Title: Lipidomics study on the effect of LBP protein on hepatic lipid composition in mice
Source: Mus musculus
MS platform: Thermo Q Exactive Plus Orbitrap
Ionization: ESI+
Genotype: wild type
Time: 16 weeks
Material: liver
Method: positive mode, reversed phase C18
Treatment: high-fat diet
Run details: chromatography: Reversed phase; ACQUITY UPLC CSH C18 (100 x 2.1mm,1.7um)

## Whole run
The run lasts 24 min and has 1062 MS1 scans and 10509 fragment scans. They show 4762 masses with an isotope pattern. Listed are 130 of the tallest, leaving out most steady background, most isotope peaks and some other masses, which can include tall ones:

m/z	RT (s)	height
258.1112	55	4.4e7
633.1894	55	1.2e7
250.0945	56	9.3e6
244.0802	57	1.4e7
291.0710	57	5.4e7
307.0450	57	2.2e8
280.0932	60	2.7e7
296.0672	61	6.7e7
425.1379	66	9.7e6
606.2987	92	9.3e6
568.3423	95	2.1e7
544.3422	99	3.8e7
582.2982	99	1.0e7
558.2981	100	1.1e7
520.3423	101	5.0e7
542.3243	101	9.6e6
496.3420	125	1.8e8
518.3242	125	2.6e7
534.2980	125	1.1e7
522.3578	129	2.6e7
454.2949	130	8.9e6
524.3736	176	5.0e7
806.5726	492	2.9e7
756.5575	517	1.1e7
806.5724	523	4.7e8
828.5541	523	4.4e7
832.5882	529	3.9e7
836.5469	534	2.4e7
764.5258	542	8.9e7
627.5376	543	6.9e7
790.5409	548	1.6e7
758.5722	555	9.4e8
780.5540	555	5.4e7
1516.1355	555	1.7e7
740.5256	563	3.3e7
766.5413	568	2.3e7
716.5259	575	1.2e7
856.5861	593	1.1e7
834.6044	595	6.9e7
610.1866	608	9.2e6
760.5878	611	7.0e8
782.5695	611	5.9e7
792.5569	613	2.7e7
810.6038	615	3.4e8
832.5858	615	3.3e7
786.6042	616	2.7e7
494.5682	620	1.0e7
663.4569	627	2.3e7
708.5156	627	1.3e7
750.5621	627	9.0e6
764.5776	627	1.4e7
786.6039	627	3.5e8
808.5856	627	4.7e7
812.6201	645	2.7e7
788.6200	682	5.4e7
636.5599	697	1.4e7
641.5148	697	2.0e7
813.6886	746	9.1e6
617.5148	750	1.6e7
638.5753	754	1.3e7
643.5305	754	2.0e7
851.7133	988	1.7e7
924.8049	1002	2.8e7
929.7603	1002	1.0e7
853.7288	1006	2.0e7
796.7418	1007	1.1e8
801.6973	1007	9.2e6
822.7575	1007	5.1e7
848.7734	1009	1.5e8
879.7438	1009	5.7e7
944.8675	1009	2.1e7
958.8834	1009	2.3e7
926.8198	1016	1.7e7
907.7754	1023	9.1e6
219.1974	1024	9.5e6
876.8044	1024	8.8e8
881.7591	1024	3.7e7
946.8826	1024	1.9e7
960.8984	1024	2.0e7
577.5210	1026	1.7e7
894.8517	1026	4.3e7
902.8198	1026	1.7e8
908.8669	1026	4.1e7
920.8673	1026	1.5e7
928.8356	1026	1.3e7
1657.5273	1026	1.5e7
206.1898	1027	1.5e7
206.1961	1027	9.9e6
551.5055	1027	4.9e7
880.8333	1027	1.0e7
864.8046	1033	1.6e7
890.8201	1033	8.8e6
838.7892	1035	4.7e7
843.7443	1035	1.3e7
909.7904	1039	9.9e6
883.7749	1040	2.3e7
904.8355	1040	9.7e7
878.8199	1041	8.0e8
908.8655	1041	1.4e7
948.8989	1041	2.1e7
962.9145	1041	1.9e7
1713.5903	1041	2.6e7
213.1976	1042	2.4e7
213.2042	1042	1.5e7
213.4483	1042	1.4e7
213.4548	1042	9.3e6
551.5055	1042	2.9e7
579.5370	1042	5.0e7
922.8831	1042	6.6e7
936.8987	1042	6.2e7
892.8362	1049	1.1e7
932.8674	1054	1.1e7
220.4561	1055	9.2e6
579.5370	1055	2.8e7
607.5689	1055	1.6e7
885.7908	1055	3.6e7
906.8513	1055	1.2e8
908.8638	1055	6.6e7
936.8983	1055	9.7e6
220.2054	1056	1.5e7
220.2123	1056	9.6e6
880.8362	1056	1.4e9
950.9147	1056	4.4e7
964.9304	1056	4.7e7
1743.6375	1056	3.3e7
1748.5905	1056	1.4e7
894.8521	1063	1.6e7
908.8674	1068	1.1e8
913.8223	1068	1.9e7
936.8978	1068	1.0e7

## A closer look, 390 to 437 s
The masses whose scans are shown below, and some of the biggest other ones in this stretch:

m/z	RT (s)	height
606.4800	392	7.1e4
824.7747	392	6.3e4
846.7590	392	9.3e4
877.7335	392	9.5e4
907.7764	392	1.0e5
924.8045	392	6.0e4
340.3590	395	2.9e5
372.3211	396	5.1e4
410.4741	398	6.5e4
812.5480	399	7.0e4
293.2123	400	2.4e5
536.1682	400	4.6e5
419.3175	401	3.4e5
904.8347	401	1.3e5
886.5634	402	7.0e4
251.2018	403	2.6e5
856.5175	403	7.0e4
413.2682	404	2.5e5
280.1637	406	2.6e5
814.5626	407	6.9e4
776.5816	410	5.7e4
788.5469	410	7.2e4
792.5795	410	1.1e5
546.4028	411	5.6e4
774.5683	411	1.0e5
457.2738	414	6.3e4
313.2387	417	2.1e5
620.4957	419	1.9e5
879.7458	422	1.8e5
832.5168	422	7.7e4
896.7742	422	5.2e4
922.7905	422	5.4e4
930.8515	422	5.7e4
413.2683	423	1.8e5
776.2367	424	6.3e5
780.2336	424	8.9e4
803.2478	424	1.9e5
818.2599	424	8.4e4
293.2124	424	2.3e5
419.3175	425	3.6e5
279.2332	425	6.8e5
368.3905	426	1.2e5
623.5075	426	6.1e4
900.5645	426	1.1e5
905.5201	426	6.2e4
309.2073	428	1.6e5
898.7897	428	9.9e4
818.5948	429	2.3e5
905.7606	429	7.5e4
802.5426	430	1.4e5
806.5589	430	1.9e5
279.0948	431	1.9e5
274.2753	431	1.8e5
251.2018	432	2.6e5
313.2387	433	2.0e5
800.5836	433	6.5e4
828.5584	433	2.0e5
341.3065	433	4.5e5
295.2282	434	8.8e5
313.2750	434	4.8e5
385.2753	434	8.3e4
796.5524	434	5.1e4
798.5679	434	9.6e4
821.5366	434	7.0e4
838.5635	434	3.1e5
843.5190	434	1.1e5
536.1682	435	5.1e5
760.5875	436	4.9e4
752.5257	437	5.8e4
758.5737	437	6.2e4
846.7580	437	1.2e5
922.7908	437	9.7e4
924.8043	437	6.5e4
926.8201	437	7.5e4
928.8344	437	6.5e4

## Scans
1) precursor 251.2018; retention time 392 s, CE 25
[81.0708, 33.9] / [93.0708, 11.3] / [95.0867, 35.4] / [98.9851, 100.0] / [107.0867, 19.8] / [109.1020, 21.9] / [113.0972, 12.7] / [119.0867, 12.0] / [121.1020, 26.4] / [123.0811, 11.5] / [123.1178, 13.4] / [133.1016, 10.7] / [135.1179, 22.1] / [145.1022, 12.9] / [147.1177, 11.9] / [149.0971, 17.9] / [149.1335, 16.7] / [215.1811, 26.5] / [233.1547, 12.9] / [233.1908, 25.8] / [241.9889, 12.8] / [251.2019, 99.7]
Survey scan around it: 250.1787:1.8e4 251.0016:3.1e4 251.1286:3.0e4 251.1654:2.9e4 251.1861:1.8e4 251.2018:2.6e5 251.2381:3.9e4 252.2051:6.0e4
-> Composition C16H27O2+; not identified further. (p = 1.00).
Annotated peaks: m/z 81.0708 C6H9+ (loss of C10H18O2); m/z 93.0708 C7H9+ (loss of C9H18O2); m/z 95.0867 C7H11+ (loss of C9H16O2); m/z 107.0867 C8H11+ (loss of C8H16O2); m/z 109.1020 C8H13+ (loss of C8H14O2); m/z 113.0972 C7H13O+ (loss of C9H14O); m/z 119.0867 C9H11+ (loss of C7H16O2); m/z 121.1020 C9H13+ (loss of C7H14O2); m/z 123.0811 C8H11O+ (loss of C8H16O); m/z 123.1178 C9H15+ (loss of C7H12O2); m/z 133.1016 C10H13+ (loss of C6H14O2); m/z 135.1179 C10H15+ (loss of C6H12O2); m/z 147.1177 C11H15+ (loss of C5H12O2); m/z 149.0971 C10H13O+ (loss of C6H14O); m/z 149.1335 C11H17+ (loss of C5H10O2); m/z 215.1811 C16H23+ (loss of 2 H2O); m/z 251.2019 precursor

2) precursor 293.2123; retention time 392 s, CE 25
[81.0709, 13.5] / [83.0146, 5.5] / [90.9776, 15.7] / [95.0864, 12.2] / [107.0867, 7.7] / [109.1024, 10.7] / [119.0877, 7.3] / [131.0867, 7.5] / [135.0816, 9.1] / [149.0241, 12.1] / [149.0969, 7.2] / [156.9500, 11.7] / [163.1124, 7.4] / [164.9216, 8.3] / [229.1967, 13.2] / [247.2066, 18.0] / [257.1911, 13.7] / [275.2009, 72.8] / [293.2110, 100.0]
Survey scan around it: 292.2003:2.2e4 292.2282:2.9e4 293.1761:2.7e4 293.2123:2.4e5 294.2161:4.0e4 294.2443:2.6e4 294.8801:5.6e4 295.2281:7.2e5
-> Precursor loses 2 H2O to 257.1911, CH2O2 to 247.2066, CH2O2 + H2O to 229.1967. Small ions: 135.0816 C9H11O+, 131.0867 C10H11+, 109.1024 C8H13+, 107.0867 C8H11+, 95.0864 C7H11+, 81.0709 C6H9+.

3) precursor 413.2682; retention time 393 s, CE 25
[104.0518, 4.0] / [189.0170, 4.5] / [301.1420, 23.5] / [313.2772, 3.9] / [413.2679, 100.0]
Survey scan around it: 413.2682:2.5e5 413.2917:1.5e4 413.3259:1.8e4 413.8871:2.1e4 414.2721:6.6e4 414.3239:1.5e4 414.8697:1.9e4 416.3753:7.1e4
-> Tentative composition C24H38NaO4+. This scan alone may not settle the call.

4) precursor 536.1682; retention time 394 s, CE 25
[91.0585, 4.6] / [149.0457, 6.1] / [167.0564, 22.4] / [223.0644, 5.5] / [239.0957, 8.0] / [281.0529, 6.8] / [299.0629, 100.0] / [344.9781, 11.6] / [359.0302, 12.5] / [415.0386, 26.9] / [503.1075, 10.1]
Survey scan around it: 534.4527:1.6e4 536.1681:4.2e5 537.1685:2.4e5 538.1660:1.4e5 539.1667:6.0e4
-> Reads as siloxane background ion. (p = 0.95)

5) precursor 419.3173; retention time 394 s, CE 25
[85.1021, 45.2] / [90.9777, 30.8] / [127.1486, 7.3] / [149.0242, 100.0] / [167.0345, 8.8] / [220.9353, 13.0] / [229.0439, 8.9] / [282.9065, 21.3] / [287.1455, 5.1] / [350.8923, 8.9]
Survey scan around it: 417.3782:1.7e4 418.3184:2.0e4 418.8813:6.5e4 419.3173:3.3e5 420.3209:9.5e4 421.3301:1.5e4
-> Likely Diisononyl phthalate, CC(C)CCCCCCOC(=O)c1ccccc1C(=O)OCCCCCCC(C)C or a close isomer (C26H42O4, [M+H]+). (p = 0.82).
Annotated peaks: m/z 85.1021 C6H13+; m/z 127.1486 C9H19+; m/z 149.0242 C8H5O3+; m/z 167.0345 C8H7O4+
Candidates for C26H42O4 [M+H]+, with the chance of each: Diisononyl phthalate, CC(C)CCCCCCOC(=O)c1ccccc1C(=O)OCCCCCCC(C)C (0.38); Bis(3,5,5-trimethylhexyl) phthalate, CC(CCOC(=O)c1ccccc1C(=O)OCCC(C)CC(C)(C)C)CC(C)(C)C (0.04); none of these (0.58)

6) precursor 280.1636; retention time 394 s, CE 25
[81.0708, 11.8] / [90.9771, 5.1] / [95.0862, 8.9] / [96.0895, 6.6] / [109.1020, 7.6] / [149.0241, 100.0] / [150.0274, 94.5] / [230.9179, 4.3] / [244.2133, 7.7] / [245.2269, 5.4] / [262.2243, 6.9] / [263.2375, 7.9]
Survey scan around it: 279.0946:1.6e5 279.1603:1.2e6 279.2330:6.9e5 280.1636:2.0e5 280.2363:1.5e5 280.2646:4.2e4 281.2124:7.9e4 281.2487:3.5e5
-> Tentatively Butyl isobutyl phthalate, CCCCOC(=O)c1ccccc1C(=O)OCC(C)C or a related isomer (C16H22O4, [M+H]+). (p = 0.50) Class: Benzene and substituted derivatives. The selected precursor is its M+1 isotope peak. The spectrum may be mixed.

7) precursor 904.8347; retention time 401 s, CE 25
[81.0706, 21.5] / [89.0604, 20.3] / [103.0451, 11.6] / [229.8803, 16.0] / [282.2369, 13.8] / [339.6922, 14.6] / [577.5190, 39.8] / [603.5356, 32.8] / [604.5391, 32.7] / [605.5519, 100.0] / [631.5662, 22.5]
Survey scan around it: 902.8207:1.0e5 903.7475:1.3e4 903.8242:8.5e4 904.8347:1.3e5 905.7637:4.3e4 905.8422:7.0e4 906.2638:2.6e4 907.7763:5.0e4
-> Small ions: 89.0604 C4H9O2+, 81.0706 C6H9+. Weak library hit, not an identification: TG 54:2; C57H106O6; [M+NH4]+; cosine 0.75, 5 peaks.

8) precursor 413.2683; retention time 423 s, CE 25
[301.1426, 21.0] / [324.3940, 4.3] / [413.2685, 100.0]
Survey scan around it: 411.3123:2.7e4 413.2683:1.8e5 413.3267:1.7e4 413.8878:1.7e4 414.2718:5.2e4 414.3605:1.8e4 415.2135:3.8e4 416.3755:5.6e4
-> Tentatively Dioctyl Phthalate, CCCCCCCCOC(=O)c1ccccc1C(=O)OCCCCCCCC or a related isomer (C24H38O4, [M+Na]+). This scan alone may not settle the call. (p = 0.54).
Annotated peaks: m/z 301.1426 C16H22NaO4+ (loss of C8H16); m/z 413.2685 precursor
Candidates for C24H38O4 [M+Na]+, with the chance of each: Dioctyl Phthalate, CCCCCCCCOC(=O)c1ccccc1C(=O)OCCCCCCCC (0.36); Diisooctyl phthalate, CC(C)CCCCCOC(=O)c1ccccc1C(=O)OCCCCCC(C)C (0.11); CCCCCCC(C)OC(=O)c1ccccc1C(=O)OC(C)CCCCCC (0.04); none of these (0.49)

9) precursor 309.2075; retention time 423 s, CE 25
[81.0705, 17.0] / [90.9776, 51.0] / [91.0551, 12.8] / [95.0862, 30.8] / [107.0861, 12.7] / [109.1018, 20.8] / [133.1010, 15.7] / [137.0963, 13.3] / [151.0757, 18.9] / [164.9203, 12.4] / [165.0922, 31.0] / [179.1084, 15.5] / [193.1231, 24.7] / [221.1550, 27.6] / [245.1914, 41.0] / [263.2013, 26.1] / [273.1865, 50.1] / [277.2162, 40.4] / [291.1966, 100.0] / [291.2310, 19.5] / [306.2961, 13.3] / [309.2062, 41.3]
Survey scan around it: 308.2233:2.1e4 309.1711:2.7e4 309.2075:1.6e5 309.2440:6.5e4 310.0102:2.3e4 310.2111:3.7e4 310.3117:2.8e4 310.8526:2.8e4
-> Composition C18H29O4+; not identified further. (p = 0.98).
Annotated peaks: m/z 81.0705 C6H9+; m/z 91.0551 C7H7+; m/z 95.0862 C7H11+; m/z 107.0861 C8H11+; m/z 109.1018 C8H13+; m/z 137.0963 C9H13O+ (loss of C9H16O3); m/z 151.0757 C9H11O2+ (loss of C9H18O2); m/z 165.0922 C10H13O2+ (loss of C8H16O2); m/z 179.1084 C11H15O2+ (loss of C7H14O2); m/z 193.1231 C12H17O2+ (loss of C6H12O2); m/z 221.1550 C14H21O2+ (loss of C4H8O2); m/z 245.1914 C17H25O+ (loss of CH2O2 + H2O); m/z 273.1865 C18H25O2+ (loss of 2 H2O); m/z 309.2062 precursor

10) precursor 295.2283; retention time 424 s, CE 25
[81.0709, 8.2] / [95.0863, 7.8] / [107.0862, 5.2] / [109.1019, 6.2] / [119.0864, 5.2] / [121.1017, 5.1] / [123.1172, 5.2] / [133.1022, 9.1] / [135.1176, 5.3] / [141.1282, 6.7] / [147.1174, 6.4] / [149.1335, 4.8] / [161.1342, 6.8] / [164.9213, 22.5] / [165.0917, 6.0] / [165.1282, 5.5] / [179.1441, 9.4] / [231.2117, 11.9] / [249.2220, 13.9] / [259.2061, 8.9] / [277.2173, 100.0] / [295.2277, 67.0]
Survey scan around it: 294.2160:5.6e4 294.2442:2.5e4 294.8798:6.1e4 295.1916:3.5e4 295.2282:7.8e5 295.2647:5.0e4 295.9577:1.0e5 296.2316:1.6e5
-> Likely formula C18H30O3 ([M+H]+, ion C18H31O3+).

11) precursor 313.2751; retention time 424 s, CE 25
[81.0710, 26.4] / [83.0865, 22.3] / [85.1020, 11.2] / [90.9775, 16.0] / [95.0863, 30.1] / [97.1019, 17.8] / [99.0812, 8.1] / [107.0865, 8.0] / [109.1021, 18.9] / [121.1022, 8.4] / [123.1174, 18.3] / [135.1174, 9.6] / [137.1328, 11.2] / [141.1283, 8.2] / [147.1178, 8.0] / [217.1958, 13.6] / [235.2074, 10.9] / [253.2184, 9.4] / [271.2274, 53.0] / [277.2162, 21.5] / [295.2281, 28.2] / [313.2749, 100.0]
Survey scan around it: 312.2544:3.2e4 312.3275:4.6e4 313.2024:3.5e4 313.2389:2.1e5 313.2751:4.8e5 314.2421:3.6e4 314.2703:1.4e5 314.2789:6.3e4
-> Composition C19H37O3+; not identified further. May be an in-source fragment. (p = 0.99).
Annotated peaks: m/z 81.0710 C6H9+; m/z 83.0865 C6H11+; m/z 85.1020 C6H13+; m/z 95.0863 C7H11+; m/z 97.1019 C7H13+; m/z 99.0812 C6H11O+; m/z 107.0865 C8H11+; m/z 109.1021 C8H13+; m/z 121.1022 C9H13+; m/z 123.1174 C9H15+ (loss of C10H22O3); m/z 135.1174 C10H15+; m/z 137.1328 C10H17+ (loss of C9H20O3); m/z 141.1283 C9H17O+ (loss of C10H20O2); m/z 147.1178 C11H15+; m/z 235.2074 C16H27O+; m/z 253.2184 C16H29O2+ (loss of C3H8O); m/z 313.2749 precursor

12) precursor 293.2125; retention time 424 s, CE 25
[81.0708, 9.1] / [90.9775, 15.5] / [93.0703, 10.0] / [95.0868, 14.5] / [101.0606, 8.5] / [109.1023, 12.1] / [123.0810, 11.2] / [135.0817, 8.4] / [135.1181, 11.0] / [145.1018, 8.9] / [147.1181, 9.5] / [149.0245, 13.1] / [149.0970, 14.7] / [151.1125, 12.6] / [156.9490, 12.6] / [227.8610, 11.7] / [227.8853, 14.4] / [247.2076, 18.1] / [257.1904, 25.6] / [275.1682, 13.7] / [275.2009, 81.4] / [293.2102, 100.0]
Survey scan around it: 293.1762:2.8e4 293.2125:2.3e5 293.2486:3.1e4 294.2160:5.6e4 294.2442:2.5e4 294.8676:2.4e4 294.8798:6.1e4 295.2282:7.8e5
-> Precursor loses CH2O2 to 247.2076. Small ions: 149.0970 C10H13O+, 147.1181 C11H15+, 145.1018 C11H13+, 135.1181 C10H15+, 135.0817 C9H11O+, 109.1023 C8H13+, 101.0606 C5H9O2+, 95.0868 C7H11+, 93.0703 C7H9+, 81.0708 C6H9+.

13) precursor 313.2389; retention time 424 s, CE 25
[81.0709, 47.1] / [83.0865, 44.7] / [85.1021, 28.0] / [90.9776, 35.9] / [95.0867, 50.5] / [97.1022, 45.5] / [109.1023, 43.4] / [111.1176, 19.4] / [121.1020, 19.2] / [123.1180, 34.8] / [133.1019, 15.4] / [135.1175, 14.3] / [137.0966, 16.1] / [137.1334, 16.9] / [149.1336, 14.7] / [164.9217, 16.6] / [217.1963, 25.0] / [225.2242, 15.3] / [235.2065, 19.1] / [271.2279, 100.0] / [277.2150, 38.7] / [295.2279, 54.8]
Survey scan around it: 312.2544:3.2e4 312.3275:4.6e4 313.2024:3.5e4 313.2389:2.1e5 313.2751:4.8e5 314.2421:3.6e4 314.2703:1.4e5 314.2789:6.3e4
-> Composition C18H33O4+; not identified further. (p = 0.98) The spectrum may be mixed.
Annotated peaks: m/z 81.0709 C6H9+; m/z 83.0865 C6H11+; m/z 85.1021 C6H13+; m/z 95.0867 C7H11+; m/z 97.1022 C7H13+; m/z 109.1023 C8H13+; m/z 111.1176 C8H15+; m/z 121.1020 C9H13+ (loss of C9H20O4); m/z 123.1180 C9H15+ (loss of C9H18O4); m/z 133.1019 C10H13+; m/z 135.1175 C10H15+ (loss of C8H18O4); m/z 137.0966 C9H13O+ (loss of C9H20O3); m/z 137.1334 C10H17+ (loss of C8H16O4); m/z 149.1336 C11H17+ (loss of C7H16O4); m/z 217.1963 C16H25+

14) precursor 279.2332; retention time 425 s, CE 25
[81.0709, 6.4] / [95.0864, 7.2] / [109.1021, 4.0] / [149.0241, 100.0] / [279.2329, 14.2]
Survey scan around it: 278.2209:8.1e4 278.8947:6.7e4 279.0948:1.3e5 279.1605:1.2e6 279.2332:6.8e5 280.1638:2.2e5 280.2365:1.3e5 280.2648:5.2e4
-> Composition C18H31O2+; not identified further. Some main peaks are unassigned, so the spectrum may be mixed. The spectrum may be mixed.

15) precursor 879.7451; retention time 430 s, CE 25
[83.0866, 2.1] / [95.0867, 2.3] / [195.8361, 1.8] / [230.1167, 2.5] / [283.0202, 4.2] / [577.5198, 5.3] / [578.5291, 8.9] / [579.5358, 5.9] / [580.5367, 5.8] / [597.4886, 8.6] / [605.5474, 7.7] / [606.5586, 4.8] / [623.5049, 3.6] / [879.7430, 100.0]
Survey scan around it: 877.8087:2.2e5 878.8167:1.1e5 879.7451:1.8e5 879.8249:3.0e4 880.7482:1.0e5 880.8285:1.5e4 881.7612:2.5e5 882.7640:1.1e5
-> Small ions: 95.0867 C7H11+, 83.0866 C6H11+.

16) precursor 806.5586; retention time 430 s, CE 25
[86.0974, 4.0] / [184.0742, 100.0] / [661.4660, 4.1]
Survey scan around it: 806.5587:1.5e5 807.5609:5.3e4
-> Likely formula C42H80NO11P ([M+H]+, ion C42H81NO11P+). (p = 0.76). Class: Glycerophospholipids.
Annotated peaks: m/z 86.0974 C5H12N+; m/z 184.0742 C5H15NO4P+; m/z 661.4660 C39H66O6P+

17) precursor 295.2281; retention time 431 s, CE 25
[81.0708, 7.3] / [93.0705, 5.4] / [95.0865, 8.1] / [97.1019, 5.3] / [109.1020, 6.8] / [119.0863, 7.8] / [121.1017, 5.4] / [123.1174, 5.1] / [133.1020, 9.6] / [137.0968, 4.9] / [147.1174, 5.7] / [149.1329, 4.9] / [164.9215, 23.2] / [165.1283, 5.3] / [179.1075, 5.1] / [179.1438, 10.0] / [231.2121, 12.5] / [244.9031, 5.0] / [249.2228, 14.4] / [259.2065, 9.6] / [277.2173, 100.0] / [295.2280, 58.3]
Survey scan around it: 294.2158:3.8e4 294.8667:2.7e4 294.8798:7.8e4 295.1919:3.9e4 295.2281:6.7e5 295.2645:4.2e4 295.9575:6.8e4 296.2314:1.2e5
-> Composition C18H31O3+; not identified further.

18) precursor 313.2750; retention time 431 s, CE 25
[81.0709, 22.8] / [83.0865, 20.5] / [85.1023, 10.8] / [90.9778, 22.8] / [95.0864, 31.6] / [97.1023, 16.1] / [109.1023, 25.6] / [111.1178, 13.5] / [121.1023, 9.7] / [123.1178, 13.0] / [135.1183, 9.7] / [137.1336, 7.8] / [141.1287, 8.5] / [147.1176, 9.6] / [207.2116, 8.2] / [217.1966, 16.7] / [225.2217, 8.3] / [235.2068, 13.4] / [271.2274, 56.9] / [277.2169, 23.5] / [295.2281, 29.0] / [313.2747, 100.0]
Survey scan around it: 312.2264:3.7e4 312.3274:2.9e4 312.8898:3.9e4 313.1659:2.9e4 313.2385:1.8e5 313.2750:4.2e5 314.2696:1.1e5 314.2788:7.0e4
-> Composition C19H37O3+; not identified further. May be an in-source fragment. (p = 0.99).
Annotated peaks: m/z 81.0709 C6H9+; m/z 83.0865 C6H11+; m/z 85.1023 C6H13+; m/z 95.0864 C7H11+; m/z 97.1023 C7H13+; m/z 109.1023 C8H13+; m/z 111.1178 C8H15+; m/z 121.1023 C9H13+; m/z 123.1178 C9H15+ (loss of C10H22O3); m/z 135.1183 C10H15+; m/z 137.1336 C10H17+ (loss of C9H20O3); m/z 141.1287 C9H17O+ (loss of C10H20O2); m/z 147.1176 C11H15+; m/z 207.2116 C15H27+ (loss of C4H10O3); m/z 217.1966 C16H25+; m/z 235.2068 C16H27O+; m/z 313.2747 precursor

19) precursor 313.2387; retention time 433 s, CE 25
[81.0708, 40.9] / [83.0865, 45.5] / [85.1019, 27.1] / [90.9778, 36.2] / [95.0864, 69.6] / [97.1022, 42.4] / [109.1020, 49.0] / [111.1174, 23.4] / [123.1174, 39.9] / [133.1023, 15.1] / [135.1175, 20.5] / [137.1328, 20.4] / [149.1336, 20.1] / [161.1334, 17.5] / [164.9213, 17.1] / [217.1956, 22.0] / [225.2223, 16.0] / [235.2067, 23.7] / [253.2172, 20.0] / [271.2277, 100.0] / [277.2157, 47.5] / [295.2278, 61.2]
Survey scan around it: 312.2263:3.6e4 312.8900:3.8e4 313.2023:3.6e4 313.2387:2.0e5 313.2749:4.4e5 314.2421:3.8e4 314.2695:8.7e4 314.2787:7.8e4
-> Composition C18H33O4+; not identified further. (p = 0.98) The spectrum may be mixed.
Annotated peaks: m/z 81.0708 C6H9+; m/z 83.0865 C6H11+; m/z 85.1019 C6H13+; m/z 95.0864 C7H11+; m/z 97.1022 C7H13+; m/z 109.1020 C8H13+; m/z 111.1174 C8H15+; m/z 123.1174 C9H15+ (loss of C9H18O4); m/z 133.1023 C10H13+; m/z 135.1175 C10H15+ (loss of C8H18O4); m/z 137.1328 C10H17+ (loss of C8H16O4); m/z 149.1336 C11H17+ (loss of C7H16O4); m/z 161.1334 C12H17+; m/z 225.2223 C15H29O+ (loss of C3H4O3); m/z 235.2067 C16H27O+ (loss of C2H6O3)

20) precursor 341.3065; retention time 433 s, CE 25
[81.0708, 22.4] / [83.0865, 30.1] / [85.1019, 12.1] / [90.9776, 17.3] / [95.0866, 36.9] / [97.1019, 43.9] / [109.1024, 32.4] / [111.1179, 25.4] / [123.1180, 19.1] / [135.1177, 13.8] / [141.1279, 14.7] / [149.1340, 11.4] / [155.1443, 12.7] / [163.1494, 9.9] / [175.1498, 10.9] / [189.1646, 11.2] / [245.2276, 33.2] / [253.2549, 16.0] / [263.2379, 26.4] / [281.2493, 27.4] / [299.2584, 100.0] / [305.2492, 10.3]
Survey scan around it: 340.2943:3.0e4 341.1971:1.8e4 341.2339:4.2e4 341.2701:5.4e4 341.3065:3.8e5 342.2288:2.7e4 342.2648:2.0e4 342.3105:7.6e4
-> Likely formula C21H40O3 ([M+H]+, ion C21H41O3+). (p = 0.82).
Annotated peaks: m/z 81.0708 C6H9+; m/z 83.0865 C6H11+; m/z 85.1019 C6H13+; m/z 95.0866 C7H11+; m/z 97.1019 C7H13+; m/z 109.1024 C8H13+; m/z 111.1179 C8H15+; m/z 123.1180 C9H15+; m/z 135.1177 C10H15+; m/z 141.1279 C9H17O+; m/z 149.1340 C11H17+; m/z 155.1443 C10H19O+ (loss of C11H22O2); m/z 163.1494 C12H19+; m/z 175.1498 C13H19+; m/z 245.2276 C18H29+; m/z 253.2549 C17H33O+ (loss of C4H8O2); m/z 281.2493 C18H33O2+ (loss of C3H8O)

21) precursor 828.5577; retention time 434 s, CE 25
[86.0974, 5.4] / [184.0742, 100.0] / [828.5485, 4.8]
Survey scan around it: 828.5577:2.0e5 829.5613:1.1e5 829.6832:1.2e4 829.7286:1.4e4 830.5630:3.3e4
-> [M+H]+ of PC 40:9, C48H78NO8P (rule-based lipid annotation). Only the total of carbons and double bonds is known.
Annotated peaks: m/z 86.0974 C5H12N+; m/z 184.0742 C5H15NO4P+

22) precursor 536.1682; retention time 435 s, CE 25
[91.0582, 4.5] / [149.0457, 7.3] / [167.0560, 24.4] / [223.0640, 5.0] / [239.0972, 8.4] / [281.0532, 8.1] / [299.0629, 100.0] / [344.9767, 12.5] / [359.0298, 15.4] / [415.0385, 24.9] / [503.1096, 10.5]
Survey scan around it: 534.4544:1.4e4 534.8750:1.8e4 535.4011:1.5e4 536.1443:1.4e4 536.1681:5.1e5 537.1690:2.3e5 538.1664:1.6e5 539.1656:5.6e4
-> Reads as siloxane background ion. (p = 0.95)

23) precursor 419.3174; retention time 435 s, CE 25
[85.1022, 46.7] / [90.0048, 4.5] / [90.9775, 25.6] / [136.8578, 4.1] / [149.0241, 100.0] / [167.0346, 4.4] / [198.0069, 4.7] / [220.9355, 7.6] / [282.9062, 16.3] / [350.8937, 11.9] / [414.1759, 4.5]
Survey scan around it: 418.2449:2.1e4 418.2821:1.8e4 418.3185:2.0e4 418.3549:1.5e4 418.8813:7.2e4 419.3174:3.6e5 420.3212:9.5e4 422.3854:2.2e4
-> Likely Diisononyl phthalate, CC(C)CCCCCCOC(=O)c1ccccc1C(=O)OCCCCCCC(C)C or a close isomer (C26H42O4, [M+H]+). (p = 0.83).
Annotated peaks: m/z 85.1022 C6H13+; m/z 149.0241 C8H5O3+; m/z 167.0346 C8H7O4+
Candidates for C26H42O4 [M+H]+, with the chance of each: Diisononyl phthalate, CC(C)CCCCCCOC(=O)c1ccccc1C(=O)OCCCCCCC(C)C (0.39); Bis(3,5,5-trimethylhexyl) phthalate, CC(CCOC(=O)c1ccccc1C(=O)OCCC(C)CC(C)(C)C)CC(C)(C)C (0.04); none of these (0.57)

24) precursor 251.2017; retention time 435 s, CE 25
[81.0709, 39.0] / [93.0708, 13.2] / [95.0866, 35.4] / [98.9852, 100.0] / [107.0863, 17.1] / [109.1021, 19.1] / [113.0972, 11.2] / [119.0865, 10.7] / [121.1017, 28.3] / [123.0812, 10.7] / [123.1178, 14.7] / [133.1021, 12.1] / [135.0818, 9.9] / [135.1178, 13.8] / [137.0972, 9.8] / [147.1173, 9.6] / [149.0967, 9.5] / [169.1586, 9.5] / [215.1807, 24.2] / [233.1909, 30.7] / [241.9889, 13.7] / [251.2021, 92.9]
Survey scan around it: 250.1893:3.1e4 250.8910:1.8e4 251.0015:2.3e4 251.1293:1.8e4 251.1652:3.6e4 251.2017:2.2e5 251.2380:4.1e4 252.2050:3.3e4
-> Composition C16H27O2+; not identified further. (p = 1.00).
Annotated peaks: m/z 81.0709 C6H9+ (loss of C10H18O2); m/z 93.0708 C7H9+ (loss of C9H18O2); m/z 95.0866 C7H11+ (loss of C9H16O2); m/z 107.0863 C8H11+ (loss of C8H16O2); m/z 109.1021 C8H13+ (loss of C8H14O2); m/z 113.0972 C7H13O+ (loss of C9H14O); m/z 119.0865 C9H11+ (loss of C7H16O2); m/z 121.1017 C9H13+ (loss of C7H14O2); m/z 123.0812 C8H11O+ (loss of C8H16O); m/z 123.1178 C9H15+ (loss of C7H12O2); m/z 133.1021 C10H13+ (loss of C6H14O2); m/z 135.0818 C9H11O+ (loss of C7H16O); m/z 135.1178 C10H15+ (loss of C6H12O2); m/z 137.0972 C9H13O+ (loss of C7H14O); m/z 147.1173 C11H15+ (loss of C5H12O2); m/z 149.0967 C10H13O+ (loss of C6H14O); m/z 215.1807 C16H23+ (loss of 2 H2O); m/z 251.2021 precursor

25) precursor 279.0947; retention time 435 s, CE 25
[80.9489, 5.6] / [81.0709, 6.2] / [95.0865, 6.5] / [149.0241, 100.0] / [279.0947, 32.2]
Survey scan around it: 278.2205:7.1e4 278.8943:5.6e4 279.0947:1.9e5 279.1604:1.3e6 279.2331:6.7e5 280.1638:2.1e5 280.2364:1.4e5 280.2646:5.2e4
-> Tentative composition C18H16OP+. The call may need more than this one scan. Some main peaks are unassigned, so the spectrum may be mixed. The spectrum may be mixed.

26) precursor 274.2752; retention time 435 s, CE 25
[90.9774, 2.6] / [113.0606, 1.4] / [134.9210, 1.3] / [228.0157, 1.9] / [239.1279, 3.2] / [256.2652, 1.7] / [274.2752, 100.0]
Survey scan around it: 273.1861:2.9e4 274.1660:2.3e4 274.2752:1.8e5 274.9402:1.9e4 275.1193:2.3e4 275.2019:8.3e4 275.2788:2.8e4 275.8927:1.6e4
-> Composition C16H36NO2+; not identified further. This scan alone may not settle the call.

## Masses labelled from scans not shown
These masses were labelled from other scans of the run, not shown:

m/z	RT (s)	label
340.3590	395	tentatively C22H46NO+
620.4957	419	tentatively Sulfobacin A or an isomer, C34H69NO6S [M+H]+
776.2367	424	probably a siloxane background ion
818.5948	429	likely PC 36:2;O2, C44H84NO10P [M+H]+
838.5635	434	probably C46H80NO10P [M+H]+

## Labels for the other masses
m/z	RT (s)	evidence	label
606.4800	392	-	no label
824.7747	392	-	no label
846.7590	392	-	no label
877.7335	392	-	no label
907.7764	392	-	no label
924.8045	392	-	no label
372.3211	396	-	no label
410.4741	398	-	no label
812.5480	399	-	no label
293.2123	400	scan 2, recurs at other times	no label (perhaps background, or a peak's tail)
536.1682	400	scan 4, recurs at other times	probably a siloxane background ion (perhaps background, or a peak's tail)
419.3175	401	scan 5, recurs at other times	likely Diisononyl phthalate or an isomer, C26H42O4 [M+H]+, usually a lab contaminant (perhaps background, or a peak's tail)
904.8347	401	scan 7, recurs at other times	no label (perhaps background, or a peak's tail)
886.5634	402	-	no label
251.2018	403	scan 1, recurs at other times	C16H27O2+ (perhaps background, or a peak's tail)
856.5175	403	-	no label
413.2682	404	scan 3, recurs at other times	tentatively C24H38NaO4+ (perhaps background, or a peak's tail)
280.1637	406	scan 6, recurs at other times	perhaps an isotope peak of C16H23O4+ (perhaps background, or a peak's tail)
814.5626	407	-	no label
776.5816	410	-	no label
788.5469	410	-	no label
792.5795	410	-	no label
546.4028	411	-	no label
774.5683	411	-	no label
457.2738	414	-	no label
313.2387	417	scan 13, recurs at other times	C18H33O4+ (the spectrum may be mixed) (perhaps background, or a peak's tail)
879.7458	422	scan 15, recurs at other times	no label (perhaps background, or a peak's tail)
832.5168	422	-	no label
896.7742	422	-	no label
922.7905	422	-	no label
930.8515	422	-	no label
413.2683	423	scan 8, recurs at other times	tentatively Dioctyl Phthalate or an isomer, C24H38O4 [M+Na]+, usually a lab contaminant (perhaps background, or a peak's tail)
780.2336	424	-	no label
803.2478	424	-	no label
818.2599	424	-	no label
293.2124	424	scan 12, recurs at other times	no label (perhaps background, or a peak's tail)
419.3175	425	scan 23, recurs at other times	likely Diisononyl phthalate or an isomer, C26H42O4 [M+H]+, usually a lab contaminant (perhaps background, or a peak's tail)
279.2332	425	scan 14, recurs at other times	probably C18H31O2+ (the spectrum may be mixed) (perhaps background, or a peak's tail)
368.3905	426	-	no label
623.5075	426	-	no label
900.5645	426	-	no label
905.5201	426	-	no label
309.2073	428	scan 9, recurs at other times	C18H29O4+ (perhaps background, or a peak's tail)
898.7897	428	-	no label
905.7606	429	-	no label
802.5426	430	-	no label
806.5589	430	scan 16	probably C42H80NO11P [M+H]+
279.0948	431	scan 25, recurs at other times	tentatively C18H16OP+ (the spectrum may be mixed) (perhaps background, or a peak's tail)
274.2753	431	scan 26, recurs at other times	probably C16H36NO2+ (perhaps background, or a peak's tail)
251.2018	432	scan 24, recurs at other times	C16H27O2+ (perhaps background, or a peak's tail)
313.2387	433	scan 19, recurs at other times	C18H33O4+ (the spectrum may be mixed) (perhaps background, or a peak's tail)
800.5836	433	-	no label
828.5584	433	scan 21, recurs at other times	PC 40:9, C48H78NO8P [M+H]+ (perhaps background, or a peak's tail)
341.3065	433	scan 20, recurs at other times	probably C21H40O3 [M+H]+ (perhaps background, or a peak's tail)
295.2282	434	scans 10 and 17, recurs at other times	probably C18H30O3 [M+H]+ (perhaps background, or a peak's tail)
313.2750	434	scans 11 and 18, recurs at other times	C19H37O3+ (perhaps background, or a peak's tail)
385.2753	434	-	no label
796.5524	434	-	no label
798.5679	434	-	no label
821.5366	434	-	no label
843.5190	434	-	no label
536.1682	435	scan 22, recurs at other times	probably a siloxane background ion (perhaps background, or a peak's tail)
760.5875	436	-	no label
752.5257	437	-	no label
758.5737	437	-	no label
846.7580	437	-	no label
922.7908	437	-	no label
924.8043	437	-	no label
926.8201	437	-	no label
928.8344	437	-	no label